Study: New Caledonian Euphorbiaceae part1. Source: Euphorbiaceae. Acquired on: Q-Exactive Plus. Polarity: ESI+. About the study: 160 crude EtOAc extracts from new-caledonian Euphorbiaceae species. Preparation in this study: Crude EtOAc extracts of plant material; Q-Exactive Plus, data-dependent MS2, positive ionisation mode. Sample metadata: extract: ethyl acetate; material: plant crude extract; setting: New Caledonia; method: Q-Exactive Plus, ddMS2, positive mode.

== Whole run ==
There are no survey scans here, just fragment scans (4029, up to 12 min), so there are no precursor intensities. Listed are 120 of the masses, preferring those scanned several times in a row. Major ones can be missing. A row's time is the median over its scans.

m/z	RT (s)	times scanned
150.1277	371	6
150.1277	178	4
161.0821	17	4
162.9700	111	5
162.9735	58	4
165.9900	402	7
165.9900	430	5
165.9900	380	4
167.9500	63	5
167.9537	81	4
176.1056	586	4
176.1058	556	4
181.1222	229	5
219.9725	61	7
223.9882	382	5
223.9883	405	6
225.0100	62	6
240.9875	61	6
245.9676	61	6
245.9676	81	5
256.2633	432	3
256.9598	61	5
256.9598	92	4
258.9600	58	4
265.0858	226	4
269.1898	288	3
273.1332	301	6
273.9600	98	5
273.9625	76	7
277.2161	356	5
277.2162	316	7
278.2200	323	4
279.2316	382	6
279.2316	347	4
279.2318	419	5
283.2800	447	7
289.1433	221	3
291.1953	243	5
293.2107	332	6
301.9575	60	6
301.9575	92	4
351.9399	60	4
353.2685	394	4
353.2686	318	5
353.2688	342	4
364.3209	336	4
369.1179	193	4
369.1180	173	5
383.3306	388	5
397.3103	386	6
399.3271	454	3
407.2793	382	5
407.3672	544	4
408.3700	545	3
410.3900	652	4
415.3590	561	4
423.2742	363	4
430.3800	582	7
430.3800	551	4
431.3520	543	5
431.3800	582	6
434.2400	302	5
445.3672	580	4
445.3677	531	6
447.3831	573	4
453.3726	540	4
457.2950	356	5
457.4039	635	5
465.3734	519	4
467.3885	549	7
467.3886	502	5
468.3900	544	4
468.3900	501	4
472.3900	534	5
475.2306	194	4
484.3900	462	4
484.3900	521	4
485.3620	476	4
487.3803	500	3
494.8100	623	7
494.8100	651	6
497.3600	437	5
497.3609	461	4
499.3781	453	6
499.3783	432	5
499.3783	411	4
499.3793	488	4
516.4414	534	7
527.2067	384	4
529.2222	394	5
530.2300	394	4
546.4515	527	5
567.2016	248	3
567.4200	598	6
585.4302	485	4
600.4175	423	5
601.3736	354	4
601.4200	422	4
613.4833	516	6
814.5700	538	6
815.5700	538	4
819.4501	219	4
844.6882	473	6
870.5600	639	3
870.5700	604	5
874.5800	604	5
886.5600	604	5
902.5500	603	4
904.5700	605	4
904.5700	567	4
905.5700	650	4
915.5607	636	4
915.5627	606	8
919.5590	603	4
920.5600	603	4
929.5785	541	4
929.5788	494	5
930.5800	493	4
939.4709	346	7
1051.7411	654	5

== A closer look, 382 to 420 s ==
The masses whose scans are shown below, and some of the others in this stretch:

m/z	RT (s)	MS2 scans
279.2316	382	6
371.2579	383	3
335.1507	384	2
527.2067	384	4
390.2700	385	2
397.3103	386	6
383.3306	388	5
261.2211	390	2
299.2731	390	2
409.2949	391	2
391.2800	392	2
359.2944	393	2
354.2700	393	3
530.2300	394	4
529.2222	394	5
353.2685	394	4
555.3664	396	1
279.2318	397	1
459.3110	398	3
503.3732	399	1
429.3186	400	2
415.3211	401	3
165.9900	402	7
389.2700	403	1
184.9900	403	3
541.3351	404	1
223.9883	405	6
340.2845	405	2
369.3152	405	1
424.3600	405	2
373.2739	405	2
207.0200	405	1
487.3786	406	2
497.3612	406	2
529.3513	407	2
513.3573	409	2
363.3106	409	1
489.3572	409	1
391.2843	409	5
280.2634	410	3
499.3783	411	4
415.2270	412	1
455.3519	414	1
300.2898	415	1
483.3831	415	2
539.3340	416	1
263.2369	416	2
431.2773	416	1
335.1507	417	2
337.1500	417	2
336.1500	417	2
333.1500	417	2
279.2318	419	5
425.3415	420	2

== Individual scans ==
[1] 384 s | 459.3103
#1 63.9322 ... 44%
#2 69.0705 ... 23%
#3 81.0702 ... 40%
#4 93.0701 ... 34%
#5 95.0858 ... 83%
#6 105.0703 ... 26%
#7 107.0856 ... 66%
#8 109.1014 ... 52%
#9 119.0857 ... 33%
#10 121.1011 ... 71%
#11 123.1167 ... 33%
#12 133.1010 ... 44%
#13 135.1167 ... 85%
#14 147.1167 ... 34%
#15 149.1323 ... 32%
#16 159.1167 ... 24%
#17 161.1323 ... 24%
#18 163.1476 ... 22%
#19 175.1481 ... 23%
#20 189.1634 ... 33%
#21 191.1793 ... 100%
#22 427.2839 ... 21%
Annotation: Low-mass fragments fit 161.1323 C12H17+, 149.1323 C11H17+, 123.1167 C9H15+, 119.0857 C9H11+, 109.1014 C8H13+, 107.0856 C8H11+, 105.0703 C8H9+, 95.0858 C7H11+, 93.0701 C7H9+, 81.0702 C6H9+, 69.0705 C5H9+. No formula scored well. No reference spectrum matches.

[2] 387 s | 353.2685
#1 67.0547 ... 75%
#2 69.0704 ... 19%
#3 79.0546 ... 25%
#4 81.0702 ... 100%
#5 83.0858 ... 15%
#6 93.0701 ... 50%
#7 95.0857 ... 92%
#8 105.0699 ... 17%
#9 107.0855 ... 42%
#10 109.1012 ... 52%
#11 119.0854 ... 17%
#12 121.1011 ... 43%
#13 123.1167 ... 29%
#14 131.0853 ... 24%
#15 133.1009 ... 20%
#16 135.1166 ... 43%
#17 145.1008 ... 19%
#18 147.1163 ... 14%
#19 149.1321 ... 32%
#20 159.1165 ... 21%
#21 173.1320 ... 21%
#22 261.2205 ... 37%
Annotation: [M+H]+ of MG 18:3, C21H36O4; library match, given at the level the spectrum supports.
Peaks:
  67.0547 C5H7+
  69.0704 C5H9+
  79.0546 C6H7+
  81.0702 C6H9+
  83.0858 C6H11+
  93.0701 C7H9+
  95.0857 C7H11+
  105.0699 C8H9+
  107.0855 C8H11+
  109.1012 C8H13+
  119.0854 C9H11+
  123.1167 C9H15+
  131.0853 C10H11+
  149.1321 C11H17+
  173.1320 C13H17+

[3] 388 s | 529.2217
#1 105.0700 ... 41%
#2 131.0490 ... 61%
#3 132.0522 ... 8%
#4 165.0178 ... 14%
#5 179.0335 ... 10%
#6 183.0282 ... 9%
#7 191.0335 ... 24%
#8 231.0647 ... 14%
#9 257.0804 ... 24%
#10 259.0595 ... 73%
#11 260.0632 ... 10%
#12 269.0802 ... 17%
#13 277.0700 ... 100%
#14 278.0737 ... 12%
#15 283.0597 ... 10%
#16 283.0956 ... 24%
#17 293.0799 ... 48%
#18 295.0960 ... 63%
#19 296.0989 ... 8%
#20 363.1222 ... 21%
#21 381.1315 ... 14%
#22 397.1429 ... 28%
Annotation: Low-mass fragments fit 105.0700 C8H9+. No formula scored well. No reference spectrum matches.

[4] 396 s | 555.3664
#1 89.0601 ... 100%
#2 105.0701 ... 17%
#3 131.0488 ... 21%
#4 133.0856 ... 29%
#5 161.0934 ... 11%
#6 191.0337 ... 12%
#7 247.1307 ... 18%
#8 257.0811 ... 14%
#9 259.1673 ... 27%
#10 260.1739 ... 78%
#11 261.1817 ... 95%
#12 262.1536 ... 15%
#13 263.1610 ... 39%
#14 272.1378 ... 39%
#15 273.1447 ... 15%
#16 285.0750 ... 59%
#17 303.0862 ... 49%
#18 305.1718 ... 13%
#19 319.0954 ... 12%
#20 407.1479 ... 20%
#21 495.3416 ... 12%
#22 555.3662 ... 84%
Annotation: Low-mass fragments fit 105.0701 C8H9+, 89.0601 C4H9O2+. Often a marker: 89.0601 (polyethylene glycol unit); isomers are possible. No formula scored well. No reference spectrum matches.

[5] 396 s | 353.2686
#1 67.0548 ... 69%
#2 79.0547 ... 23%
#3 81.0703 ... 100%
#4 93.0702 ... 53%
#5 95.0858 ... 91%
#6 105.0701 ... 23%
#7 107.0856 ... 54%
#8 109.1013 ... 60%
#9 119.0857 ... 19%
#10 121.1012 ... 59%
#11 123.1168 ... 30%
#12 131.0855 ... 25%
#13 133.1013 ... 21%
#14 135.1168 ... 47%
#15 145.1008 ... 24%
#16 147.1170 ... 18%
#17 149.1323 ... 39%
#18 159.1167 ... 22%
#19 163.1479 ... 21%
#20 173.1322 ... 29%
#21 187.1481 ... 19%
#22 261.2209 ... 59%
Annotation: Lipid MG 18:3 (C21H36O4, [M+H]+), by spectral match. Double-bond position and branching are not determined.
Peaks:
  67.0548 C5H7+
  79.0547 C6H7+
  81.0703 C6H9+
  93.0702 C7H9+
  95.0858 C7H11+
  105.0701 C8H9+
  107.0856 C8H11+
  109.1013 C8H13+
  119.0857 C9H11+
  123.1168 C9H15+
  131.0855 C10H11+
  149.1323 C11H17+
  163.1479 C12H19+
  173.1322 C13H17+
  187.1481 C14H19+
  261.2209 C18H29O+ (C3H8O3 lost)

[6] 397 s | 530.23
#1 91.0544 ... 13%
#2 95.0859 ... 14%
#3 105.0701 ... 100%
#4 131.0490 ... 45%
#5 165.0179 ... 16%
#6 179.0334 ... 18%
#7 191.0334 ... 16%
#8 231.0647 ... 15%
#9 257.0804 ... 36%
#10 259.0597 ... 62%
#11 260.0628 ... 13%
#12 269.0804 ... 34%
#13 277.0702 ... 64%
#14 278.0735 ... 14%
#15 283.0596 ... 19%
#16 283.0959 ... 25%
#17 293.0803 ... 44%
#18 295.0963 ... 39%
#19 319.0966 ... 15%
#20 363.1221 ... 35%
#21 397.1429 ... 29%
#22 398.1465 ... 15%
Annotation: Low-mass fragments fit 105.0701 C8H9+, 95.0859 C7H11+, 91.0544 C7H7+. No formula scored well. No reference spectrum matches.

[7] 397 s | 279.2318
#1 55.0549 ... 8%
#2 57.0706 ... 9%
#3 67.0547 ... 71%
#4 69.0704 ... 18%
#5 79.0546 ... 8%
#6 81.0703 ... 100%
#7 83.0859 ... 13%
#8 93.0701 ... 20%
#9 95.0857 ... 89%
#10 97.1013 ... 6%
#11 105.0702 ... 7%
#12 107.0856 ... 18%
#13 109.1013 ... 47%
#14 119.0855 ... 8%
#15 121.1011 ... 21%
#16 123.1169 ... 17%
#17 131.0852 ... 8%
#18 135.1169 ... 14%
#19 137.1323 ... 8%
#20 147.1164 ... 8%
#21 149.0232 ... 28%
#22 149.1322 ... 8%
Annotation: Lipid FA 18:2;O (C18H32O3, [M+H-H2O]+), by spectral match. Compound class: fatty acid.
Peaks:
  55.0549 C4H7+
  57.0706 C4H9+
  67.0547 C5H7+
  69.0704 C5H9+
  79.0546 C6H7+
  81.0703 C6H9+
  83.0859 C6H11+
  93.0701 C7H9+
  95.0857 C7H11+
  97.1013 C7H13+
  105.0702 C8H9+
  107.0856 C8H11+
  109.1013 C8H13+
  119.0855 C9H11+
  123.1169 C9H15+
  131.0852 C10H11+
  137.1323 C10H17+
  149.1322 C11H17+

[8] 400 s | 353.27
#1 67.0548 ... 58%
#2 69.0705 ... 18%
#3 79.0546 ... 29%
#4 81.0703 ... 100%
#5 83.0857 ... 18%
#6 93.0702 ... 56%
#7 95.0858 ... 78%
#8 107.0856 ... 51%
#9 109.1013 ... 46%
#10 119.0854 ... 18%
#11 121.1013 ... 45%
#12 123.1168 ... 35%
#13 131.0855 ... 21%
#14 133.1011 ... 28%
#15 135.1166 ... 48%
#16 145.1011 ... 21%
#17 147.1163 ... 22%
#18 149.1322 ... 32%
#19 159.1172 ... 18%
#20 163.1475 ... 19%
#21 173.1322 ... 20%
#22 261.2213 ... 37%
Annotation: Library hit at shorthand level: MG 18:3 | C21H36O4 | [M+H]+. Compound class: monoacylglycerol.
Peaks:
  67.0548 C5H7+
  69.0705 C5H9+
  79.0546 C6H7+
  81.0703 C6H9+
  83.0857 C6H11+
  93.0702 C7H9+
  95.0858 C7H11+
  107.0856 C8H11+
  109.1013 C8H13+
  119.0854 C9H11+
  123.1168 C9H15+
  131.0855 C10H11+
  149.1322 C11H17+
  163.1475 C12H19+
  173.1322 C13H17+
  261.2213 C18H29O+ (C3H8O3 lost)

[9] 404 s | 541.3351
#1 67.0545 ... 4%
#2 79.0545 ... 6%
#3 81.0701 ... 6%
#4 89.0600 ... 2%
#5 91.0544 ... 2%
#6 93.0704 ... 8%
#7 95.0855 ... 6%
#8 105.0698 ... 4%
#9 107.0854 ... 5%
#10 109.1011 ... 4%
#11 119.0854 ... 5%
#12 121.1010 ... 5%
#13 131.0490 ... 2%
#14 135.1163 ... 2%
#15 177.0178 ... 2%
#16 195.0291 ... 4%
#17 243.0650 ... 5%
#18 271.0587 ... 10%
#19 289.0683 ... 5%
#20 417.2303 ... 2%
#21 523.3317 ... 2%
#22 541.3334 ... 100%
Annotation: Low-mass fragments fit 119.0854 C9H11+, 109.1011 C8H13+, 107.0854 C8H11+, 105.0698 C8H9+, 95.0855 C7H11+, 93.0704 C7H9+, 91.0544 C7H7+, 89.0600 C4H9O2+, 81.0701 C6H9+, 79.0545 C6H7+, 67.0545 C5H7+. Often a marker: 91.0544 (benzyl or tropylium), 89.0600 (polyethylene glycol unit); isomers are possible. No formula scored well. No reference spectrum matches.

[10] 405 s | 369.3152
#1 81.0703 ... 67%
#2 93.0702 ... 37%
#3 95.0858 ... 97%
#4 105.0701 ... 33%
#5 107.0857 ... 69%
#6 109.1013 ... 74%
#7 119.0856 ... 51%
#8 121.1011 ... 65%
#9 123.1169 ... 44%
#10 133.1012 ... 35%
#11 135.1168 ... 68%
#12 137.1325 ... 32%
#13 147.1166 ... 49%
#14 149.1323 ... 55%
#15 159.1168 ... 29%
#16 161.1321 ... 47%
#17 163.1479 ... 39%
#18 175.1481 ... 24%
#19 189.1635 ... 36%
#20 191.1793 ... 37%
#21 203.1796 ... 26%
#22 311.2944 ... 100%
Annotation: Low-mass fragments fit 163.1479 C12H19+, 161.1321 C12H17+, 149.1323 C11H17+, 137.1325 C10H17+, 123.1169 C9H15+, 119.0856 C9H11+, 109.1013 C8H13+, 107.0857 C8H11+, 105.0701 C8H9+, 95.0858 C7H11+, 93.0702 C7H9+, 81.0703 C6H9+. No formula scored well. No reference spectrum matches.

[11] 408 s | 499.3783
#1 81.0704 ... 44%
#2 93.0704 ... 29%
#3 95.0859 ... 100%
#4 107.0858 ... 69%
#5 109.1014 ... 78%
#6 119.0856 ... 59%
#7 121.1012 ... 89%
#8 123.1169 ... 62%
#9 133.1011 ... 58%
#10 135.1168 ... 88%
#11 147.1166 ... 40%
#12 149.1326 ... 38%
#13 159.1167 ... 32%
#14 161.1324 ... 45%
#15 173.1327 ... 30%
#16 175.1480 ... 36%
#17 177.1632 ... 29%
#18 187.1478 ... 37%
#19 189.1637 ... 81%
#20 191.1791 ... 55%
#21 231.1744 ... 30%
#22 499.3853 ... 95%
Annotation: Tentative: 2a-Acetoxy-3,22-stictandione (C32H50O4, [M+H]+), CC(=O)OC1CC2(C)C(CCC3(C)C2CCC2C4(C)CCC(C)(C)C(=O)C4CCC23C)C(C)(C)C1=O, or a close isomer.
Peaks:
  81.0704 C6H9+
  93.0704 C7H9+
  95.0859 C7H11+
  107.0858 C8H11+
  109.1014 C8H13+
  119.0856 C9H11+
  123.1169 C9H15+
  149.1326 C11H17+
  161.1324 C12H17+
  173.1327 C13H17+
  175.1480 C13H19+
  177.1632 C13H21+
  187.1478 C14H19+
  189.1637 C14H21+
  191.1791 C14H23+

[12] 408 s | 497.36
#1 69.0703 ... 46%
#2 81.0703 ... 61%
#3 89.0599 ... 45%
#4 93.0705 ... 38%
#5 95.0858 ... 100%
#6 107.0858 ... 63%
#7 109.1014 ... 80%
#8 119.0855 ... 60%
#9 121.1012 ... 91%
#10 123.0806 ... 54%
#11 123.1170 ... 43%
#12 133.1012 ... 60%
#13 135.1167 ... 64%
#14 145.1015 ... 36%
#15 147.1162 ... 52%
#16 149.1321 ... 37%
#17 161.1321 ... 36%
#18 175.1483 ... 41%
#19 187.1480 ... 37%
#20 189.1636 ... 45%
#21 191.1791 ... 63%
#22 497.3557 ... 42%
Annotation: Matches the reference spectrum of 3-O-acetyl-11-hydroxy-beta-boswellic acid. Formula C32H50O5, ion [M+H-H2O]+, structure CC(=O)OC1CCC2(C)C(CCC3(C)C2C(O)C=C2C4C(C)C(C)CCC4(C)CCC23C)C1(C)C(=O)O. (Prenol lipids).
Peaks:
  69.0703 C5H9+
  81.0703 C6H9+
  93.0705 C7H9+
  95.0858 C7H11+
  107.0858 C8H11+
  109.1014 C8H13+
  119.0855 C9H11+
  123.1170 C9H15+
  149.1321 C11H17+
  161.1321 C12H17+
  175.1483 C13H19+
  187.1480 C14H19+

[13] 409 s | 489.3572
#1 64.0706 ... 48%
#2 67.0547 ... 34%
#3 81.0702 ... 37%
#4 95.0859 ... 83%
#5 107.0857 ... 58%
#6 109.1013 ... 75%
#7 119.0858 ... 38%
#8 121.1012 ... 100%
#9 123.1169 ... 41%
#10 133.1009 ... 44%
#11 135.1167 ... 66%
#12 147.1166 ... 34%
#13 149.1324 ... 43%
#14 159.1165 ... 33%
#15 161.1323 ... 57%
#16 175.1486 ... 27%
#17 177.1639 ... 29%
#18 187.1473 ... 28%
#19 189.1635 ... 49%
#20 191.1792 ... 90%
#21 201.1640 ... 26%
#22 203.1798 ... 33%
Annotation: Low-mass fragments fit 161.1323 C12H17+, 149.1324 C11H17+, 123.1169 C9H15+, 119.0858 C9H11+, 109.1013 C8H13+, 107.0857 C8H11+, 95.0859 C7H11+, 81.0702 C6H9+, 67.0547 C5H7+. No formula scored well. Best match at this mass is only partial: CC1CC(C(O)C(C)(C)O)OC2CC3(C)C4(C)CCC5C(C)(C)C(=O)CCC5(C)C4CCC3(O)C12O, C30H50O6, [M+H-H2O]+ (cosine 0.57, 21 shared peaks).

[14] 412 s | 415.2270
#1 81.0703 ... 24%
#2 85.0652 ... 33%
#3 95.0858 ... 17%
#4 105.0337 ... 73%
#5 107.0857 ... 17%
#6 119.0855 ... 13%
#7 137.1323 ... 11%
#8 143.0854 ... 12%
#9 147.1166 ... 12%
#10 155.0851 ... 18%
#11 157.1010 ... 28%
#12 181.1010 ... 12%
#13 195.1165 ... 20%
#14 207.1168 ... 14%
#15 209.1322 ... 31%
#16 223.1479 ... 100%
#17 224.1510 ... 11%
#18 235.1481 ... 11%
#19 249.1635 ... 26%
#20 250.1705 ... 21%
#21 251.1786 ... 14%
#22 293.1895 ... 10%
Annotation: Low-mass fragments fit 157.1010 C12H13+, 155.0851 C12H11+, 143.0854 C11H11+, 137.1323 C10H17+, 119.0855 C9H11+, 107.0857 C8H11+, 95.0858 C7H11+, 85.0652 C5H9O+, 81.0703 C6H9+. No formula scored well. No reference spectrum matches.

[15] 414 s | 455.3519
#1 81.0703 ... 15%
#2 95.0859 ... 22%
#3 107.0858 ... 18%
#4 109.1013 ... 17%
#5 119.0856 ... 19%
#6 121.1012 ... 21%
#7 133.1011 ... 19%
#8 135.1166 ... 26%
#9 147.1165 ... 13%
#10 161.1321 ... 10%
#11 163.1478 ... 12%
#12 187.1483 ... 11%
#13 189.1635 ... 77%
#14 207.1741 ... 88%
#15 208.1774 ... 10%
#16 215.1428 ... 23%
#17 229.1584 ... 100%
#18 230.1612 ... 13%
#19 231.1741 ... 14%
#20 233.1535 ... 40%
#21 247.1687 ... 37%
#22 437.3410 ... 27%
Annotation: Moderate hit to 3-Hydroxy-11-ursen-28,13-olide, CC1CCC23CCC4(C)C5(C)CCC6C(C)(C)C(O)CCC6(C)C5C=CC4(OC2=O)C3C1C; C30H46O3 as [M+H]+. The formula is firmer than the structure. Could also be CC(=CCCC(C)C1CCC2(C)C3=CCC4C(C)(C)C(=O)CCC4(C)C3CCC12C)C(=O)O.
Peaks:
  81.0703 C6H9+
  95.0859 C7H11+
  107.0858 C8H11+
  109.1013 C8H13+
  119.0856 C9H11+
  161.1321 C12H17+
  163.1478 C12H19+
  187.1483 C14H19+
  189.1635 C14H21+
  207.1741 C14H23O+
  229.1584 C16H21O+
  247.1687 C16H23O2+
  437.3410 C30H45O2+ (H2O lost)

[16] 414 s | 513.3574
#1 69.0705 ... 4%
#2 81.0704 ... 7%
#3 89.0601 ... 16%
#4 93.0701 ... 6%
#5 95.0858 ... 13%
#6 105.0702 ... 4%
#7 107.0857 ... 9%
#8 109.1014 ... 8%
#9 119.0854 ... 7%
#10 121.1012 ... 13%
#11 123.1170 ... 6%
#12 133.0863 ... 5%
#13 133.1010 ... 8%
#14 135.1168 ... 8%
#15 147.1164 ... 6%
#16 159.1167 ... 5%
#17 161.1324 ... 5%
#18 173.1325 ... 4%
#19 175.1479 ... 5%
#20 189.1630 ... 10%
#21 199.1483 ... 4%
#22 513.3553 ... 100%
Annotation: Formula C32H48O5 ([M+H]+), rings plus double bonds: 9. No structure assigned.
Peaks:
  69.0705 C5H9+
  81.0704 C6H9+
  93.0701 C7H9+
  95.0858 C7H11+
  105.0702 C8H9+
  107.0857 C8H11+
  109.1014 C8H13+
  119.0854 C9H11+
  123.1170 C9H15+
  161.1324 C12H17+
  173.1325 C13H17+
  175.1479 C13H19+
  199.1483 C15H19+
  513.3553 precursor

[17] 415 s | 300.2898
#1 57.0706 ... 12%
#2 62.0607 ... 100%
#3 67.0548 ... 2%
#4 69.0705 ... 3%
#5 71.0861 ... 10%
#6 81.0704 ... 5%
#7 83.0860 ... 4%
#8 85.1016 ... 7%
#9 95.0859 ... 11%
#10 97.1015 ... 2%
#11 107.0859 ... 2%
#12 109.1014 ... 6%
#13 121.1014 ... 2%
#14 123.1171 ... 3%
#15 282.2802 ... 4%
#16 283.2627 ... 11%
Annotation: [M+H]+ of Palmitoylethanolamide (C18H37NO2); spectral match. CCCCCCCCCCCCCCCC(=O)NCCO In shorthand, NAE 16:0. Chain isomers are possible. Compound class: Carboximidic acids and derivatives.
Peaks:
  57.0706 C4H9+
  62.0607 C2H8NO+
  67.0548 C5H7+
  69.0705 C5H9+
  71.0861 C5H11+
  81.0704 C6H9+
  83.0860 C6H11+
  85.1016 C6H13+
  95.0859 C7H11+
  97.1015 C7H13+
  109.1014 C8H13+
  123.1171 C9H15+
  282.2802 C18H36NO+ (H2O lost)
  283.2627 C18H35O2+ (NH3 lost)

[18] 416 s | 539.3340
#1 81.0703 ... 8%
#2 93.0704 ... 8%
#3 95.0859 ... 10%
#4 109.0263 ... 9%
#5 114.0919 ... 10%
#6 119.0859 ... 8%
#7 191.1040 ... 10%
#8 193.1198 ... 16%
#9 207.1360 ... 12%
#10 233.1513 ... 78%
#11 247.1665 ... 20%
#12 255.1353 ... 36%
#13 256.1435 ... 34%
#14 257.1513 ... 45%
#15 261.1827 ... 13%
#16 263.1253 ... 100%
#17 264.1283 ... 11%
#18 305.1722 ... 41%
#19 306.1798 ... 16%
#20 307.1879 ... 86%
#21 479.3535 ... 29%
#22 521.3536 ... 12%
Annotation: Low-mass fragments fit 119.0859 C9H11+, 114.0919 C6H12NO+, 95.0859 C7H11+, 93.0704 C7H9+, 81.0703 C6H9+. No formula scored well. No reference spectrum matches.

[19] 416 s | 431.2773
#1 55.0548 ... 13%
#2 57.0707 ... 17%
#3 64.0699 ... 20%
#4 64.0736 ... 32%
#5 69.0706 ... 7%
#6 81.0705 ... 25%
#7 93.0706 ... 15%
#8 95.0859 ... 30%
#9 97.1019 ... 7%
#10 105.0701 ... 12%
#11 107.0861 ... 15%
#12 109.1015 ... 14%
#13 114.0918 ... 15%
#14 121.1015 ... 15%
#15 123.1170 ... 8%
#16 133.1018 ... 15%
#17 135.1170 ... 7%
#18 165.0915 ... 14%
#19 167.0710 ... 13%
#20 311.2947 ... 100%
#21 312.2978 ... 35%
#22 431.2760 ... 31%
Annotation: Low-mass fragments fit 167.0710 C9H11O3+, 165.0915 C10H13O2+, 123.1170 C9H15+, 114.0918 C6H12NO+, 109.1015 C8H13+, 107.0861 C8H11+, 105.0701 C8H9+, 97.1019 C7H13+, 95.0859 C7H11+, 93.0706 C7H9+, 81.0705 C6H9+, 69.0706 C5H9+, 55.0548 C4H7+. No formula scored well. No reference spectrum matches.

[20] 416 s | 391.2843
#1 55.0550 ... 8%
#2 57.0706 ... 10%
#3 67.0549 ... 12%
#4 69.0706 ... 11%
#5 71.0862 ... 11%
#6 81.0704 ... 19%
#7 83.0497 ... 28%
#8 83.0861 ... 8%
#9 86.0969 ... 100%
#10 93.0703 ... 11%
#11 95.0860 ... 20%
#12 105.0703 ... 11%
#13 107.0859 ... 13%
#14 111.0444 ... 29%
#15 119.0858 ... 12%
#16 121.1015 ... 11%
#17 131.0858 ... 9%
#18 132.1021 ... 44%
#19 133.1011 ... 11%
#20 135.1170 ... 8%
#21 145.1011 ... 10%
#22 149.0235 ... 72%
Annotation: Low-mass fragments fit 132.1021 C6H14NO2+, 131.0858 C10H11+, 119.0858 C9H11+, 111.0444 C6H7O2+, 107.0859 C8H11+, 105.0703 C8H9+, 95.0860 C7H11+, 93.0703 C7H9+, 86.0969 C5H12N+, 83.0861 C6H11+, 83.0497 C5H7O+, 81.0704 C6H9+, 71.0862 C5H11+, 69.0706 C5H9+, 67.0549 C5H7+. Often a marker: 86.0969 (leucine or isoleucine immonium); isomers are possible. No formula scored well. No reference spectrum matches.

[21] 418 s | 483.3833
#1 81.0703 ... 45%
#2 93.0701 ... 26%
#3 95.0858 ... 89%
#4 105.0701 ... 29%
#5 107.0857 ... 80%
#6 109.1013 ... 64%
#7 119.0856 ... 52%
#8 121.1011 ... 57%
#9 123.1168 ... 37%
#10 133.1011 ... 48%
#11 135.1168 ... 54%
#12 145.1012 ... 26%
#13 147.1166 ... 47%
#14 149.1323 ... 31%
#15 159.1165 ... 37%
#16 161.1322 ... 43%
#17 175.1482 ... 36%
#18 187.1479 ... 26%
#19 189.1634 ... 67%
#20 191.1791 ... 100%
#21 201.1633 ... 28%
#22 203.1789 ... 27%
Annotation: Formula C32H50O3 ([M+H]+), rings plus double bonds: 8. No structure assigned.
Peaks:
  81.0703 C6H9+
  93.0701 C7H9+
  95.0858 C7H11+
  105.0701 C8H9+
  107.0857 C8H11+
  109.1013 C8H13+
  119.0856 C9H11+
  123.1168 C9H15+
  149.1323 C11H17+
  161.1322 C12H17+
  175.1482 C13H19+
  187.1479 C14H19+
  189.1634 C14H21+
  191.1791 C14H23+
  201.1633 C15H21+
  203.1789 C15H23+

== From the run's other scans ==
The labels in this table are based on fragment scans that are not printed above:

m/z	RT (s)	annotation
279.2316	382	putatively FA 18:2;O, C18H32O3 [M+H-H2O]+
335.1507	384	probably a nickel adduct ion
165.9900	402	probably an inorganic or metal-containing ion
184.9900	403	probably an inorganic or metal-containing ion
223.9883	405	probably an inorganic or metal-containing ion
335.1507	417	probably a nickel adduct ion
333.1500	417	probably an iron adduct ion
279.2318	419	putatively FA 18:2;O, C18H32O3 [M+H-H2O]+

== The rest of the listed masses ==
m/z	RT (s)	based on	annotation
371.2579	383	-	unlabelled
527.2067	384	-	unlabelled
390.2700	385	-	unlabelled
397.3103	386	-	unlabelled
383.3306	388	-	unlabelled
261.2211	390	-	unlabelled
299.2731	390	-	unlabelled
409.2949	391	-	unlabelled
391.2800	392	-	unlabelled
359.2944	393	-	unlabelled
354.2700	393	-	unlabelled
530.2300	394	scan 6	unlabelled
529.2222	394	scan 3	unlabelled
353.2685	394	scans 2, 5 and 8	putatively MG 18:3, C21H36O4 [M+H]+
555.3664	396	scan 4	unlabelled
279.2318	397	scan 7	putatively FA 18:2;O, C18H32O3 [M+H-H2O]+
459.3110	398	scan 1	unlabelled
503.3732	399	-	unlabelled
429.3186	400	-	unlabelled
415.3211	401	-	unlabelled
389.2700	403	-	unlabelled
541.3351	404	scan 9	unlabelled
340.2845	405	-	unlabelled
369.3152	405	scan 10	unlabelled
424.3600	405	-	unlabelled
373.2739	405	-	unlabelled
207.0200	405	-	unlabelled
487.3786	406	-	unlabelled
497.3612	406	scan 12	putatively 3-O-acetyl-11-hydroxy-beta-boswellic acid, C32H50O5 [M+H-H2O]+
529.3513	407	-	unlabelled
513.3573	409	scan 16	probably C32H48O5 [M+H]+
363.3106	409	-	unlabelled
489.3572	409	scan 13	unlabelled
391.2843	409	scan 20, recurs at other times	unlabelled (perhaps background, or a peak's tail)
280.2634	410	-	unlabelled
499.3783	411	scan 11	tentatively 2a-Acetoxy-3,22-stictandione or an isomer, C32H50O4 [M+H]+
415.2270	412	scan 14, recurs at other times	unlabelled (perhaps background, or a peak's tail)
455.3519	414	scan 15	tentatively 3-Hydroxy-11-ursen-28,13-olide or an isomer, C30H46O3 [M+H]+
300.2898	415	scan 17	putatively Palmitoylethanolamide or an isomer, C18H37NO2 [M+H]+
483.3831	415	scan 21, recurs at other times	probably C32H50O3 [M+H]+ (perhaps background, or a peak's tail)
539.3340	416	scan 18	unlabelled
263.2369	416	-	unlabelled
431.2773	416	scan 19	unlabelled
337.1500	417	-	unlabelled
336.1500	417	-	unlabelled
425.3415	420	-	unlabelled